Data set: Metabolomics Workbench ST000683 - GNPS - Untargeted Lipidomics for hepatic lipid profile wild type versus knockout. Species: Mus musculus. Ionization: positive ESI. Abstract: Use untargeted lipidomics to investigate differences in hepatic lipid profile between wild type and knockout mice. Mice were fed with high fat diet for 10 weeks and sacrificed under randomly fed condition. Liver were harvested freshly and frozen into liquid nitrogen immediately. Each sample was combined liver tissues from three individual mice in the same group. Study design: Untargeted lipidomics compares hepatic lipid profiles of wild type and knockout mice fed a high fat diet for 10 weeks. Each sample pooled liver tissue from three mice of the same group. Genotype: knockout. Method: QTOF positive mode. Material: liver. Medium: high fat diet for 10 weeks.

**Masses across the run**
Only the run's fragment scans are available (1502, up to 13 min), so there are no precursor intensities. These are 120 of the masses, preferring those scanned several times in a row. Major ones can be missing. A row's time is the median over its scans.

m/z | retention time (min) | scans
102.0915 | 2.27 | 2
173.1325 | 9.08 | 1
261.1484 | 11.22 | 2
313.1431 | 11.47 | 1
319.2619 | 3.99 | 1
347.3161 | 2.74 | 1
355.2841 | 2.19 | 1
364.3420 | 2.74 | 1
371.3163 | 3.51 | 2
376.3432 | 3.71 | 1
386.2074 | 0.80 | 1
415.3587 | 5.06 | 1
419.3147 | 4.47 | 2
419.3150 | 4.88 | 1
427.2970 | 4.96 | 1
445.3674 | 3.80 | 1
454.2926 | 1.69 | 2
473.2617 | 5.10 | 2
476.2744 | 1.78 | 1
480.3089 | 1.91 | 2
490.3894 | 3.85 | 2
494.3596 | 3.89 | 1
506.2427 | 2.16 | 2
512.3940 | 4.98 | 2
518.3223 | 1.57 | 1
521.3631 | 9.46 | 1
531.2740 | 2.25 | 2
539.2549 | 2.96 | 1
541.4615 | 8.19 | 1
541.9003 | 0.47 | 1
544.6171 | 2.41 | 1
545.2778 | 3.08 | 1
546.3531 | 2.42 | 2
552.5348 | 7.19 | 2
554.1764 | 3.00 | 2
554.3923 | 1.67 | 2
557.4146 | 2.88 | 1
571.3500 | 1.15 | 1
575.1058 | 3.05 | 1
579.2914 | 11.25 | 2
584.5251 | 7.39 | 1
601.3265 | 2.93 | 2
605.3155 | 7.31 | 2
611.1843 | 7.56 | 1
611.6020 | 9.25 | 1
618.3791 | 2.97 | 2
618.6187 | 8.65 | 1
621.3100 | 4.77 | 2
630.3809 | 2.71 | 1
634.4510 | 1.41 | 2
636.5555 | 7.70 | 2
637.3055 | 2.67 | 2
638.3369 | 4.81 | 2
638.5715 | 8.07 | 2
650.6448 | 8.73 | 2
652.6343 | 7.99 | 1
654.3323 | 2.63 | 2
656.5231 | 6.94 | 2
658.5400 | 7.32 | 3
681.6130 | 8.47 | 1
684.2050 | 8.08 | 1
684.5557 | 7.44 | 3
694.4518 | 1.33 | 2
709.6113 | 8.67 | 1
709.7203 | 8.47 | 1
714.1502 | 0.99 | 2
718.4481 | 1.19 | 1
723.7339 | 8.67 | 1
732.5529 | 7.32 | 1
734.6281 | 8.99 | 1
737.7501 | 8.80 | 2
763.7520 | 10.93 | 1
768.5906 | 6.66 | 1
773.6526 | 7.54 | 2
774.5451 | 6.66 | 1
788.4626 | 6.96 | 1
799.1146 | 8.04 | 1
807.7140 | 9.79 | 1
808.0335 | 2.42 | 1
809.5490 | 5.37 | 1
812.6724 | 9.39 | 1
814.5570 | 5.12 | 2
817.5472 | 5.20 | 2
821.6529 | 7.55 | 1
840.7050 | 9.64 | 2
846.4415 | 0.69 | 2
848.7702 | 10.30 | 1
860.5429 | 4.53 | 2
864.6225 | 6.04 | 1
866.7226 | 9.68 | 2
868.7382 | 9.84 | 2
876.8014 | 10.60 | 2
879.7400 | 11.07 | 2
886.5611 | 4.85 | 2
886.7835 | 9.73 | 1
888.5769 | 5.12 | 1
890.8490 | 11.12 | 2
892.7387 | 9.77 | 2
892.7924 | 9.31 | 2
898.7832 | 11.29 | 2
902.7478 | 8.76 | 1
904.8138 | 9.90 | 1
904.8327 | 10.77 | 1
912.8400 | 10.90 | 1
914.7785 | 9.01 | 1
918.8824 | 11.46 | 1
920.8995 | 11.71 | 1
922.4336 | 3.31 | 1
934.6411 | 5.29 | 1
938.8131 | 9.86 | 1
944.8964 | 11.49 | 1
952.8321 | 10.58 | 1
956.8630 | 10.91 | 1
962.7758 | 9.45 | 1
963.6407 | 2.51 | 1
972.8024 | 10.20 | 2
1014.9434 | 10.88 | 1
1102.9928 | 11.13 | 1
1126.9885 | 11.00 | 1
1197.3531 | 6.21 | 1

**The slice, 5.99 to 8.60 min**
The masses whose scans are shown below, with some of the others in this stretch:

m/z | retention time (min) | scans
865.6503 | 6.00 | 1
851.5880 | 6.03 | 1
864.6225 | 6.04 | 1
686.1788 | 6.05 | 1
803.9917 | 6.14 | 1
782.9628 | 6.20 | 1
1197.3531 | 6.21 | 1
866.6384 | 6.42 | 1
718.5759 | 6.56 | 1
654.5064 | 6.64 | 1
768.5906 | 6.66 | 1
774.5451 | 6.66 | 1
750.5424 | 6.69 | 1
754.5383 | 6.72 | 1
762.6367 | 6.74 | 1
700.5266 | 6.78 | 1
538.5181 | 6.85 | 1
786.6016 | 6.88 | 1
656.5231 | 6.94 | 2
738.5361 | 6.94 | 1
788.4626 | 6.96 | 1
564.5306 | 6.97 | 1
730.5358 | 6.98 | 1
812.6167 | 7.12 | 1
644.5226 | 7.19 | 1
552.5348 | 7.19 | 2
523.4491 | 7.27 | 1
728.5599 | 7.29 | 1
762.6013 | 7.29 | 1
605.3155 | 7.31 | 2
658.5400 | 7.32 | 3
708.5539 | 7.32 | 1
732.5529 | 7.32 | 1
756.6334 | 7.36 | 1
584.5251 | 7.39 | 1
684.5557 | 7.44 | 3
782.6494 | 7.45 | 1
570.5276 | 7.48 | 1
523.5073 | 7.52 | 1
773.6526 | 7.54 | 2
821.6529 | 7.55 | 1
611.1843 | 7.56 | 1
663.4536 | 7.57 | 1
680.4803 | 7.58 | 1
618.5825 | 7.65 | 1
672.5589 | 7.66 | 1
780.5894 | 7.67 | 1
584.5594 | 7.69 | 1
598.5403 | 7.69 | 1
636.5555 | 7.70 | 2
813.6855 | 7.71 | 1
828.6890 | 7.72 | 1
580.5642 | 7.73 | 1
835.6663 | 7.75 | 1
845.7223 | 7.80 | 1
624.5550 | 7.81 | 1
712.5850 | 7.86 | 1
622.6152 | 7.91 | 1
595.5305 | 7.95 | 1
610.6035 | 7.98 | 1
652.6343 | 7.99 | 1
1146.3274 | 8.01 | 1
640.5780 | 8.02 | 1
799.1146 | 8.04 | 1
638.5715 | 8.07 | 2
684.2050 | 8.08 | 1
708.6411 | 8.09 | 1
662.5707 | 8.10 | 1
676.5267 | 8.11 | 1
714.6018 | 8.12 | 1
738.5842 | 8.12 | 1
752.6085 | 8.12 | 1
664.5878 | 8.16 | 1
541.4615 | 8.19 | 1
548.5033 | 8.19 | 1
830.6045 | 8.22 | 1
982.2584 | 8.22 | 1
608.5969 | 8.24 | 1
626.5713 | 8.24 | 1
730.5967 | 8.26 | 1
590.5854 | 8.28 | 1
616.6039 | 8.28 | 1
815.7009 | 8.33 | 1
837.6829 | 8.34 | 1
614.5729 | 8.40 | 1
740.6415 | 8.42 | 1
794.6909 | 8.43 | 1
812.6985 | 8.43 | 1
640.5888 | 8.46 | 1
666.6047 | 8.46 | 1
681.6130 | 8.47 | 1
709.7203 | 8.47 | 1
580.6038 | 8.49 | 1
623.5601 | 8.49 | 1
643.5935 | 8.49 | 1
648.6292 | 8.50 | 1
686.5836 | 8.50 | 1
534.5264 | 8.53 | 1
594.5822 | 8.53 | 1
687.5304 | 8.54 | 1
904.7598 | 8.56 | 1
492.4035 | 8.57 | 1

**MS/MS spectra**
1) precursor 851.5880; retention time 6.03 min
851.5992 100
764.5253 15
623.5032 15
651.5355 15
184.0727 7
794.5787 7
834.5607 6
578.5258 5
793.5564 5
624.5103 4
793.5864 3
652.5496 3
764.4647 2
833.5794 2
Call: Neutral losses: NH3 to 834.5607, H2O to 833.5794.

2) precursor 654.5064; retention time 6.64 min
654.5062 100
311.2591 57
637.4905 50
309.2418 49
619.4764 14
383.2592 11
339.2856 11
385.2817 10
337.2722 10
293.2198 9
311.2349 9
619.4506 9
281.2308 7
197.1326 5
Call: Best ion formula, uncertain: C41H68NO5+.
Peak assignments:
- 654.5062 = C41H68NO5+ precursor
- 383.2592 = C25H35O3+
- 337.2722 = C21H37O3+
- 311.2591 = C19H35O3+
- 311.2349 = C22H31O+
- 309.2418 = C19H33O3+
- 197.1326 = C15H17+

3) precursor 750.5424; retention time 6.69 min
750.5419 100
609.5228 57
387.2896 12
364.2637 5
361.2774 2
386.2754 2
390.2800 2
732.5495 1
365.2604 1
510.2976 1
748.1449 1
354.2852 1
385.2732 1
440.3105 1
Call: Composition C43H77NO7P+; not identified further.

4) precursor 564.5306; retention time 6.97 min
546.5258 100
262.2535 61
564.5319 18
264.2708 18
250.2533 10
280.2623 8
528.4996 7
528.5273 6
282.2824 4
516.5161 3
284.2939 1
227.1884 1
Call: Tentatively the lipid Cer 36:2;O2 (C36H69NO3, [M+H]+).
Peak assignments:
- 564.5319 = C36H70NO3+ precursor
- 546.5258 = C36H68NO2+ (loss of H2O)
- 280.2623 = C18H34NO+
- 262.2535 = C18H32N+
- 250.2533 = C17H32N+

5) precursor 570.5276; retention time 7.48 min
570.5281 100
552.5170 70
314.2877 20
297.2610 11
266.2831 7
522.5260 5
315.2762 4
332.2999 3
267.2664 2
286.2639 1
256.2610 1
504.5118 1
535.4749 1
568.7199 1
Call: Neutral losses: H2O to 552.5170. Tentative formulas, best first: C38H68NO2+, score 0.83; C35H72NO2S+, score 0.17. Top candidate: [M+H]+ of C38H67NO2. Under C38H68NO2+: assigned ions: 552.5170 C38H66NO+, 266.2831 C18H36N+.

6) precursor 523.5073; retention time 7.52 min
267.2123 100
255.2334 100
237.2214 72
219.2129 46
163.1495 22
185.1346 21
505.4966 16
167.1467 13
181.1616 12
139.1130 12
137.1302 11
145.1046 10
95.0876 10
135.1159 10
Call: Neutral losses: H2O to 505.4966. Tentative formulas, best first: C34H67O3+, score 0.89. Top candidate: [M+H]+ of C34H66O3. Under C34H67O3+: peaks explained: 505.4966 C34H65O2+, 255.2334 C16H31O2+, 237.2214 C16H29O+, 135.1159 C10H15+.

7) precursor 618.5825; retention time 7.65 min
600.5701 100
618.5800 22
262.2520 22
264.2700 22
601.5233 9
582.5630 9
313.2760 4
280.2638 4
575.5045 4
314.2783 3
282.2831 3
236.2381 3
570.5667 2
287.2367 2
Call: Tentatively the lipid Cer 40:3;O2 (C40H75NO3, [M+H]+).
Peak assignments:
- 618.5800 = C40H76NO3+ precursor
- 600.5701 = C40H74NO2+ (loss of H2O)
- 582.5630 = C40H72NO+ (loss of 2 H2O)
- 264.2700 = C18H34N+
- 262.2520 = C18H32N+

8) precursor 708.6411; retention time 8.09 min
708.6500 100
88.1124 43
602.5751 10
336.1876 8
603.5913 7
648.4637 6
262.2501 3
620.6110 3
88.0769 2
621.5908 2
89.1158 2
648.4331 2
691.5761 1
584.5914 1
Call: Low-mass fragments fit 88.1124 C5H14N+. Tentative formulas, best first: C46H82N3O2+, score 0.36.

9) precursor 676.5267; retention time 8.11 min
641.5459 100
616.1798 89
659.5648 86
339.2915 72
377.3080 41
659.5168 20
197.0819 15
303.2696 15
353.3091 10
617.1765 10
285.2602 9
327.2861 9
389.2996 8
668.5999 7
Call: Best ion formula, uncertain: C39H75KNO5+. Another ion of the same compound would help confirm this.

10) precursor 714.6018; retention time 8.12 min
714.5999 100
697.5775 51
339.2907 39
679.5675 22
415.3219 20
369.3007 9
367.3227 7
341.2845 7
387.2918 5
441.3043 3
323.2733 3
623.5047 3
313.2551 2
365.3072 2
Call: Lipid: DG 18:1_24:5 (C45H76O5, [M+NH4]+).
Peak assignments:
- 714.5999 = C45H80NO5+ precursor
- 697.5775 = C45H77O5+ (loss of NH3)
- 679.5675 = C45H75O4+ (loss of H2O + NH3)
- 415.3219 = C27H43O3+
- 369.3007 = C22H41O4+
- 341.2845 = C24H37O+
- 339.2907 = C21H39O3+
- 323.2733 = C24H35+

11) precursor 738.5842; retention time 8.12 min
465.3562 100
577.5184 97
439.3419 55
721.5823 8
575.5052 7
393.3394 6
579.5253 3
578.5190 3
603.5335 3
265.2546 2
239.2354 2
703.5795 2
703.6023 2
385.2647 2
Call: Best ion formula, uncertain: C43H80NO8+.
Peak assignments:
- 577.5184 = C37H69O4+
- 575.5052 = C37H67O4+
- 465.3562 = C28H49O5+
- 439.3419 = C26H47O5+

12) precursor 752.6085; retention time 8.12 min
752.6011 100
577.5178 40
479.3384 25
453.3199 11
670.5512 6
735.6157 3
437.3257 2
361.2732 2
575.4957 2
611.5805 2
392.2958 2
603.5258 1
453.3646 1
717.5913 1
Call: Best ion formula, uncertain: C44H82NO8+.
Peak assignments:
- 752.6011 = C44H82NO8+ precursor
- 670.5512 = C43H74O5+•
- 577.5178 = C37H69O4+
- 479.3384 = C28H47O6+
- 453.3199 = C26H45O6+
- 437.3257 = C26H45O5+
- 392.2958 = C27H38NO+
- 361.2732 = C23H37O3+

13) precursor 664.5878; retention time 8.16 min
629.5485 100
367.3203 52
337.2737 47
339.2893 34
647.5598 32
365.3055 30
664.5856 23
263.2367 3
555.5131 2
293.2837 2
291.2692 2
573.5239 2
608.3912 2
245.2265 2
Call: DG 38:3, C41H74O5, [M+NH4]+; diacylglycerol by its class-specific fragments.
Peak assignments:
- 664.5856 = C41H78NO5+ precursor
- 647.5598 = C41H75O5+ (loss of NH3)
- 629.5485 = C41H73O4+ (loss of H2O + NH3)
- 367.3203 = C23H43O3+
- 365.3055 = C23H41O3+
- 339.2893 = C21H39O3+
- 337.2737 = C21H37O3+

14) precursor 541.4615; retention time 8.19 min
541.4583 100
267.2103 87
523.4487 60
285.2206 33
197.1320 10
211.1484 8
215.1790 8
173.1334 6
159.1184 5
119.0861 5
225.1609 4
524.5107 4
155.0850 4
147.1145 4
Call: Best ion formula, uncertain: C36H61O3+.
Peak assignments:
- 541.4583 = C36H61O3+ precursor
- 523.4487 = C36H59O2+ (loss of H2O)
- 285.2206 = C20H29O+
- 267.2103 = C20H27+
- 215.1790 = C16H23+
- 211.1484 = C16H19+
- 197.1320 = C15H17+
- 173.1334 = C13H17+
- 155.0850 = C12H11+
- 119.0861 = C9H11+

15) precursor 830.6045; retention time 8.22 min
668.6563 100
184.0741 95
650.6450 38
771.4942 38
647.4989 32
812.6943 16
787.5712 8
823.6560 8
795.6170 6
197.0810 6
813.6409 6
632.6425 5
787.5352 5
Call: Best ion formula, uncertain: C49H85NO7P+.

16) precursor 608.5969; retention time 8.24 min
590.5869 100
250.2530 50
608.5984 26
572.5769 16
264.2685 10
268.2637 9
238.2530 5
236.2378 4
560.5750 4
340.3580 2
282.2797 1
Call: C39H78NO3+; most likely C39H77NO3 as [M+H]+. No structure assigned. Likely class: Sphingolipids.
Peak assignments:
- 608.5984 = C39H78NO3+ precursor
- 590.5869 = C39H76NO2+ (loss of H2O)
- 572.5769 = C39H74NO+ (loss of 2 H2O)
- 560.5750 = C38H74NO+ (loss of CH4O2)
- 268.2637 = C17H34NO+
- 264.2685 = C18H34N+
- 250.2530 = C17H32N+
- 238.2530 = C16H32N+
- 236.2378 = C16H30N+

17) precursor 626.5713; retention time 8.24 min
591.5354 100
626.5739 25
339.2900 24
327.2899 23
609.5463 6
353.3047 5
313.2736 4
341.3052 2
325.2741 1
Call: [M+NH4]+ of DG 17:0_18:1, C38H72O5 (rule-based lipid annotation). Double-bond positions are not determined.
Peak assignments:
- 626.5739 = C38H76NO5+ precursor
- 609.5463 = C38H73O5+ (loss of NH3)
- 591.5354 = C38H71O4+ (loss of H2O + NH3)
- 353.3047 = C22H41O3+
- 339.2900 = C21H39O3+
- 327.2899 = C20H39O3+
- 313.2736 = C19H37O3+

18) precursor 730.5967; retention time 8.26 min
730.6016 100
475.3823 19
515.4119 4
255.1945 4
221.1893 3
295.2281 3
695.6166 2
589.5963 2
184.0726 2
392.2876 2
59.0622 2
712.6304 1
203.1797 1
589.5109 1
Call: triacylglycerol; TG 42:5; C45H76O6; [M+NH4]+.
Peak assignments:
- 730.6016 = C45H80NO6+ precursor
- 515.4119 = C33H55O4+
- 295.2281 = C18H31O3+
- 255.1945 = C15H27O3+
- 221.1893 = C15H25O+
- 203.1797 = C15H23+

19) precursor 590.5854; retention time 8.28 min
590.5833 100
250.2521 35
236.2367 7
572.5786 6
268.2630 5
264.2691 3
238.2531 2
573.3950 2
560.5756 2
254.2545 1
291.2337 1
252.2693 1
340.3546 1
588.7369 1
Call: Appears at about the same time as scan 16, and together they fit one molecule, C39H77NO3, as [M+H]+ there and [M+H-H2O]+ here. That would make the ion C39H76NO2+.
Peak assignments:
- 590.5833 = C39H76NO2+ precursor
- 572.5786 = C39H74NO+ (loss of H2O)
- 560.5756 = C38H74NO+ (loss of CH2O)
- 268.2630 = C17H34NO+
- 264.2691 = C18H34N+
- 250.2521 = C17H32N+
- 238.2531 = C16H32N+
- 236.2367 = C16H30N+

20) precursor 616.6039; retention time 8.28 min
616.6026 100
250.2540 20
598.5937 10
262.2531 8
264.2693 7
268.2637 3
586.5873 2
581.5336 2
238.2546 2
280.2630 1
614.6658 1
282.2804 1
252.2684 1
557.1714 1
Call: Composition C41H78NO2+; not identified further. Likely class: Fatty Acyls.
Peak assignments:
- 616.6026 = C41H78NO2+ precursor
- 598.5937 = C41H76NO+ (loss of H2O)
- 280.2630 = C18H34NO+
- 268.2637 = C17H34NO+
- 264.2693 = C18H34N+
- 262.2531 = C18H32N+
- 250.2540 = C17H32N+

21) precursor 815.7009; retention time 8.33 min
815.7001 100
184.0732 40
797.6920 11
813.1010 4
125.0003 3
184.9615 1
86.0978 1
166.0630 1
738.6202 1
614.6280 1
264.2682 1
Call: Lipid: SM 42:1;O2 (C47H95N2O6P, [M+H]+).
Peak assignments:
- 815.7001 = C47H96N2O6P+ precursor
- 797.6920 = C47H94N2O5P+ (loss of H2O)
- 184.0732 = C5H15NO4P+
- 125.0003 = C2H6O4P+

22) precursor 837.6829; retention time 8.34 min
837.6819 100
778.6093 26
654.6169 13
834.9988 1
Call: Appears at about the same time as scan 21, and the two masses fit one molecule, C47H95N2O6P, as [M+H]+ there and [M+Na]+ here. Probably SM 42:1;O2, C47H95N2O6P, as [M+Na]+.
Peak assignments:
- 837.6819 = C47H95N2NaO6P+ precursor
- 778.6093 = C44H86NNaO6P+ (loss of C3H9N)

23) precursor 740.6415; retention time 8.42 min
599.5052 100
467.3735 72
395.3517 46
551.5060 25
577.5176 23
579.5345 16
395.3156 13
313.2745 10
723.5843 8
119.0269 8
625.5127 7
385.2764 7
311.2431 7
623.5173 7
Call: Composition C44H86NO7+; not identified further. Likely class: Glycerolipids. A better scan would help confirm this.
Peak assignments:
- 579.5345 = C37H71O4+
- 577.5176 = C37H69O4+
- 551.5060 = C35H67O4+
- 467.3735 = C28H51O5+
- 395.3517 = C25H47O3+
- 395.3156 = C24H43O4+
- 313.2745 = C19H37O3+

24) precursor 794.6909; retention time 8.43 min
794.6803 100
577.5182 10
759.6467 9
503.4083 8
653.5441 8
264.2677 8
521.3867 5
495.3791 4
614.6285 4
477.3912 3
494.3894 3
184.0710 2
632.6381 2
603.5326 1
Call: Best ion formula, uncertain: C48H92NO7+.

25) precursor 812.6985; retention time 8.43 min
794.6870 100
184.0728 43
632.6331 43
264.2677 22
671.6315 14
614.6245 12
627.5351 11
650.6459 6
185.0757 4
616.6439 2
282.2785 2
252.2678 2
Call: Neutral losses: H2O to 794.6870, C6H12O6 to 632.6331.

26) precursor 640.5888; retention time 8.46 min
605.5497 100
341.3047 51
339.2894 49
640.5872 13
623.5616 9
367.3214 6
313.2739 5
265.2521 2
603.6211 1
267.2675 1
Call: [M+NH4]+ of DG 18:0_18:1, C39H74O5 (rule-based lipid annotation). Chain lengths come from the fragments; sn-positions and double-bond positions are open.
Peak assignments:
- 640.5872 = C39H78NO5+ precursor
- 623.5616 = C39H75O5+ (loss of NH3)
- 605.5497 = C39H73O4+ (loss of H2O + NH3)
- 367.3214 = C23H43O3+
- 341.3047 = C21H41O3+
- 339.2894 = C21H39O3+
- 313.2739 = C19H37O3+

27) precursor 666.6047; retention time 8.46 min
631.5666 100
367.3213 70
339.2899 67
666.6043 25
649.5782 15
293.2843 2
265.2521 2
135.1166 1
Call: Level 3: DG 18:1_20:1 | C41H76O5 | [M+NH4]+.
Peak assignments:
- 666.6043 = C41H80NO5+ precursor
- 649.5782 = C41H77O5+ (loss of NH3)
- 631.5666 = C41H75O4+ (loss of H2O + NH3)
- 367.3213 = C23H43O3+
- 339.2899 = C21H39O3+

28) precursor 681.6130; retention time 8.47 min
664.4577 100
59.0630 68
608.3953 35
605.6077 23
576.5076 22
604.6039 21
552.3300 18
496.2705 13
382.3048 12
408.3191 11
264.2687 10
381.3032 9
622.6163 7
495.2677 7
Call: Composition C41H81N2O5+; not identified further. Another ion of the same compound would help confirm this.

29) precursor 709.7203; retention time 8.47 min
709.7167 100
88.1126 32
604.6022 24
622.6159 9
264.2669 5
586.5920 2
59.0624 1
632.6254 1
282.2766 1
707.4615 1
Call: Low-mass fragments fit 88.1126 C5H14N+. Tentative formulas, best first: C45H93N2O3+, score 0.24.

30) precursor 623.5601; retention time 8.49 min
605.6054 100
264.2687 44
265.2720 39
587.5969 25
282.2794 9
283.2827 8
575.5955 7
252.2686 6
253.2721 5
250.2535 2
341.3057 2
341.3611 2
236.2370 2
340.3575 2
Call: Elutes with scan 26, and the two masses fit one molecule, C39H74O5, as [M+NH4]+ there and [M+H]+ here. So this ion is probably C39H75O5+.

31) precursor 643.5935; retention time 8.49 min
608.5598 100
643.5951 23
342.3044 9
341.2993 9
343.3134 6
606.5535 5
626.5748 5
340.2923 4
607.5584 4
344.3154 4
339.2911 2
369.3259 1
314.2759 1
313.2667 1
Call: Best ion formula, uncertain: C38H79N2O5+.
Peak assignments:
- 643.5951 = C38H79N2O5+ precursor
- 626.5748 = C38H76NO5+ (loss of NH3)
- 608.5598 = C38H74NO4+ (loss of H2O + NH3)

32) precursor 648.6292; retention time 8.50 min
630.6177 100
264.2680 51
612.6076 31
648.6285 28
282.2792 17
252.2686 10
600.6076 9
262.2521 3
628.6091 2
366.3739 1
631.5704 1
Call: Level 3: Cer 18:1;O2/24:1 | C42H81NO3 | [M+H]+. Double-bond positions are not determined.
Peak assignments:
- 648.6285 = C42H82NO3+ precursor
- 630.6177 = C42H80NO2+ (loss of H2O)
- 612.6076 = C42H78NO+ (loss of 2 H2O)
- 600.6076 = C41H78NO+ (loss of CH4O2)
- 282.2792 = C18H36NO+
- 264.2680 = C18H34N+
- 252.2686 = C17H34N+

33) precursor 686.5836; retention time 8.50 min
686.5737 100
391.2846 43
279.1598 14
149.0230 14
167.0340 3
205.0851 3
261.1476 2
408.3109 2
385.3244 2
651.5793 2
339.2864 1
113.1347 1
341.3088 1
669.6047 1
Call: Comes out with scan 32, and the two masses fit one molecule, C42H81NO3, as [M+H]+ there and [M+K]+ here. Without that clue: Tentative formulas, best first: C40H81NO5P+, score 0.24.

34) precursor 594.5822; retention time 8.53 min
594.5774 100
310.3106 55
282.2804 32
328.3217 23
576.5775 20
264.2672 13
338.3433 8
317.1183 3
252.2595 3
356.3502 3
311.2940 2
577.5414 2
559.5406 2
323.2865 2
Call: Tentative formulas, best first: C38H76NO3+, score 0.81. Top candidate: [M+H]+ of C38H75NO3. Under C38H76NO3+: peaks explained: 356.3502 C22H46NO2+, 338.3433 C22H44NO+, 328.3217 C20H42NO2+, 310.3106 C20H40NO+, 282.2804 C18H36NO+, 264.2672 C18H34N+.

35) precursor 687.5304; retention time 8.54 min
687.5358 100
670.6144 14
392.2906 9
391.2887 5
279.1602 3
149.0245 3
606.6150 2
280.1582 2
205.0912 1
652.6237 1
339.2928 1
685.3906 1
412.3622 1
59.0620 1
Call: Appears at about the same time as scan 27, and together they fit one molecule, C41H76O5, as [M+NH4]+ there and [M+K]+ here. The ion is then C41H76KO5+.

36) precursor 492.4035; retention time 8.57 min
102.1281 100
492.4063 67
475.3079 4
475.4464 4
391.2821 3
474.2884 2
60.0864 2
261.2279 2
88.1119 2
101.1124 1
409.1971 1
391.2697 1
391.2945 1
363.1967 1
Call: Best ion formula, uncertain: C30H54NO4+.

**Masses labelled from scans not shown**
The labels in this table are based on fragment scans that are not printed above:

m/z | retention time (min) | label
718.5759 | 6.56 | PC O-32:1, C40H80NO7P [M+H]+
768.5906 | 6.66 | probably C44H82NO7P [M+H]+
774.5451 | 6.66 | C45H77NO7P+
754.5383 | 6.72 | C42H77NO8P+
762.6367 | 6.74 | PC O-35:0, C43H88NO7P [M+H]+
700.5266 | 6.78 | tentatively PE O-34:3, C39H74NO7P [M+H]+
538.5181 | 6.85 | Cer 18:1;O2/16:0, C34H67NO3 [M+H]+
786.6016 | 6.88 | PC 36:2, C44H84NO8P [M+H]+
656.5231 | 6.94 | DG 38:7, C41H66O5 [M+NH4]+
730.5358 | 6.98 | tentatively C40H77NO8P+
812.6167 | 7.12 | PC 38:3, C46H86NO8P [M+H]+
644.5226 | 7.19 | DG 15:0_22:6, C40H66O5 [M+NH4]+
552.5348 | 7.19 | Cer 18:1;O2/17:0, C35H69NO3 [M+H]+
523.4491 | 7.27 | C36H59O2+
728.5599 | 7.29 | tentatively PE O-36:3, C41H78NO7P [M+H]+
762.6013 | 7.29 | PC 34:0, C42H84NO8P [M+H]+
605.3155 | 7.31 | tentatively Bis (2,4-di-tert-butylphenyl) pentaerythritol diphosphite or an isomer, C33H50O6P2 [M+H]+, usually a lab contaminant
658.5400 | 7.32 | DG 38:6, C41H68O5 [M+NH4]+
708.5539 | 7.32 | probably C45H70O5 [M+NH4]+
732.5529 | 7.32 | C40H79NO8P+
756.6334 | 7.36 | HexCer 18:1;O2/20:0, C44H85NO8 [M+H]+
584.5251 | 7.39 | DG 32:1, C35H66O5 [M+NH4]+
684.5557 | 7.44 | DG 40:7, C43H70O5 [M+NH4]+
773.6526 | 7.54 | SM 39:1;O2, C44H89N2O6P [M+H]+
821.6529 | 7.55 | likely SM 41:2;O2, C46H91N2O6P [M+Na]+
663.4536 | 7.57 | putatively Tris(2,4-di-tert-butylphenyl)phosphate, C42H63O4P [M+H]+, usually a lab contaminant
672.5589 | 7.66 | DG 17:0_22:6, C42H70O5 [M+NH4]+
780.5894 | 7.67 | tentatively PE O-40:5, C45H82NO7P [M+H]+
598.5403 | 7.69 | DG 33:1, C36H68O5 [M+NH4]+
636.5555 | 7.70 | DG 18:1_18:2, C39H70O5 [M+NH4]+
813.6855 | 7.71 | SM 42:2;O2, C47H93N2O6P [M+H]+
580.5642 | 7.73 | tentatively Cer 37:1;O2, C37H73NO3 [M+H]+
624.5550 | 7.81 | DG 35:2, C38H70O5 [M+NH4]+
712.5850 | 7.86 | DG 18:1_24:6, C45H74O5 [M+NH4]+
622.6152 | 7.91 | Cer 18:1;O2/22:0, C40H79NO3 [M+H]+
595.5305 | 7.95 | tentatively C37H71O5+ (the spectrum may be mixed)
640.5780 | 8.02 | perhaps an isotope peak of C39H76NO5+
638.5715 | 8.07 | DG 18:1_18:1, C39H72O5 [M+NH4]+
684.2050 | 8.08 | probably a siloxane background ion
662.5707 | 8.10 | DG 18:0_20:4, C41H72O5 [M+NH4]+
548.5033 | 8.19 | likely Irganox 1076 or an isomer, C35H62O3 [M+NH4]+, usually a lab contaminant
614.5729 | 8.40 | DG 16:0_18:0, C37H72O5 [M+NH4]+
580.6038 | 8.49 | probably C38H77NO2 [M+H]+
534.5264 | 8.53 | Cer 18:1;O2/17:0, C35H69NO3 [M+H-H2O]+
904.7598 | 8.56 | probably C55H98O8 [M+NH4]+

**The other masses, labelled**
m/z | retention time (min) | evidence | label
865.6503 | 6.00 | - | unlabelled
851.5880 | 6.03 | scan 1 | unlabelled
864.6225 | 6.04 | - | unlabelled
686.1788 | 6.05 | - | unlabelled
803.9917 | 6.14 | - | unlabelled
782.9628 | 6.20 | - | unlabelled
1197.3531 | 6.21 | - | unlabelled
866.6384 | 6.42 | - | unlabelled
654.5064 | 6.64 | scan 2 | tentatively C41H68NO5+
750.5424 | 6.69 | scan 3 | probably C43H77NO7P+
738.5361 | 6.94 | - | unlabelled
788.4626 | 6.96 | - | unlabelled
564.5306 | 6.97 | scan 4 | tentatively Cer 36:2;O2, C36H69NO3 [M+H]+
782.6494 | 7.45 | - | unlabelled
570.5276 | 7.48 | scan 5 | unlabelled
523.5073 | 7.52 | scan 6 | unlabelled
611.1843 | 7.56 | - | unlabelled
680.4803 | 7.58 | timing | probably [M+NH4]+ of the molecule that gives 663.4536 (putatively Tris(2,4-di-tert-butylphenyl)phosphate), usually a lab contaminant
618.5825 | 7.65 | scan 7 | tentatively Cer 40:3;O2, C40H75NO3 [M+H]+
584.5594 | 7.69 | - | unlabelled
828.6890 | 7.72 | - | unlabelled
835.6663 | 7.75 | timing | probably [M+Na]+ of the molecule that gives 813.6855 (SM 42:2;O2)
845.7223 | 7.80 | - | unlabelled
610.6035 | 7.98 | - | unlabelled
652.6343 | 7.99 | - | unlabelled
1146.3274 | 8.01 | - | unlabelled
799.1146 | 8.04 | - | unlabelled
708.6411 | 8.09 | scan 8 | unlabelled
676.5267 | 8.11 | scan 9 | tentatively C39H75KNO5+
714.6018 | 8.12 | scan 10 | DG 18:1_24:5, C45H76O5 [M+NH4]+
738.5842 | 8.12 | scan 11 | tentatively C43H80NO8+
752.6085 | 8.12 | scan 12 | tentatively C44H82NO8+
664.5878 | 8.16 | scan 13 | DG 38:3, C41H74O5 [M+NH4]+
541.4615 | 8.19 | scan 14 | tentatively C36H61O3+
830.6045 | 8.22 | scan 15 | tentatively C49H85NO7P+
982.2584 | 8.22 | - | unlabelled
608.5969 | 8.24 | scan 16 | probably C39H77NO3 [M+H]+
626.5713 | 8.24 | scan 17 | DG 17:0_18:1, C38H72O5 [M+NH4]+
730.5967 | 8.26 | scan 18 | TG 42:5, C45H76O6 [M+NH4]+
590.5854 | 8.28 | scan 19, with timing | probably [M+H-H2O]+ of the molecule that gives 608.5969 (C39H77NO3)
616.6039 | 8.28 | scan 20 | C41H78NO2+
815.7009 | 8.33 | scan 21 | SM 42:1;O2, C47H95N2O6P [M+H]+
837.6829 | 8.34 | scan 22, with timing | probably [M+Na]+ of the molecule that gives 815.7009 (SM 42:1;O2)
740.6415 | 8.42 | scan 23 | probably C44H86NO7+
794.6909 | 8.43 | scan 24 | tentatively C48H92NO7+
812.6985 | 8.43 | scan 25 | unlabelled
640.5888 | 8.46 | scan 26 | DG 18:0_18:1, C39H74O5 [M+NH4]+
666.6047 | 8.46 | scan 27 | DG 18:1_20:1, C41H76O5 [M+NH4]+
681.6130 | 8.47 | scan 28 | probably C41H81N2O5+
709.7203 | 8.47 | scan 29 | unlabelled
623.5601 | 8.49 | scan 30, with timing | probably [M+H]+ of the molecule that gives 640.5888 (DG 18:0_18:1)
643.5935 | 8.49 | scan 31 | tentatively C38H79N2O5+
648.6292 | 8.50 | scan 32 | Cer 18:1;O2/24:1, C42H81NO3 [M+H]+
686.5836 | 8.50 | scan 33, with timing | probably [M+K]+ of the molecule that gives 648.6292 (Cer 18:1;O2/24:1)
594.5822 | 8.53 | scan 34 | unlabelled
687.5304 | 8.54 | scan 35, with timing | probably [M+K]+ of the molecule that gives 666.6047 (DG 18:1_20:1)
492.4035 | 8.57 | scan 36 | tentatively C30H54NO4+

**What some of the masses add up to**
- At 7.57 min, 2 masses probably come from one molecule, putatively Tris(2,4-di-tert-butylphenyl)phosphate (C42H63O4P), usually a lab contaminant: 663.4536 [M+H]+ and 680.4803 [M+NH4]+.
- At 7.71 min, 2 masses probably come from one molecule, SM 42:2;O2 (C47H93N2O6P): 813.6855 [M+H]+ and 835.6663 [M+Na]+.
- At 8.24 min, 2 masses probably come from one molecule, C39H77NO3: 608.5969 [M+H]+ and 590.5854 [M+H-H2O]+.
- At 8.33 min, 2 masses probably come from one molecule, SM 42:1;O2 (C47H95N2O6P): 815.7009 [M+H]+ and 837.6829 [M+Na]+.
- At 8.46 min, 2 masses probably come from one molecule, DG 18:0_18:1 (C39H74O5): 640.5888 [M+NH4]+ and 623.5601 [M+H]+.
- At 8.46 min, 2 masses probably come from one molecule, DG 18:1_20:1 (C41H76O5): 666.6047 [M+NH4]+ and 687.5304 [M+K]+.
- At 8.50 min, 2 masses probably come from one molecule, Cer 18:1;O2/24:1 (C42H81NO3): 648.6292 [M+H]+ and 686.5836 [M+K]+.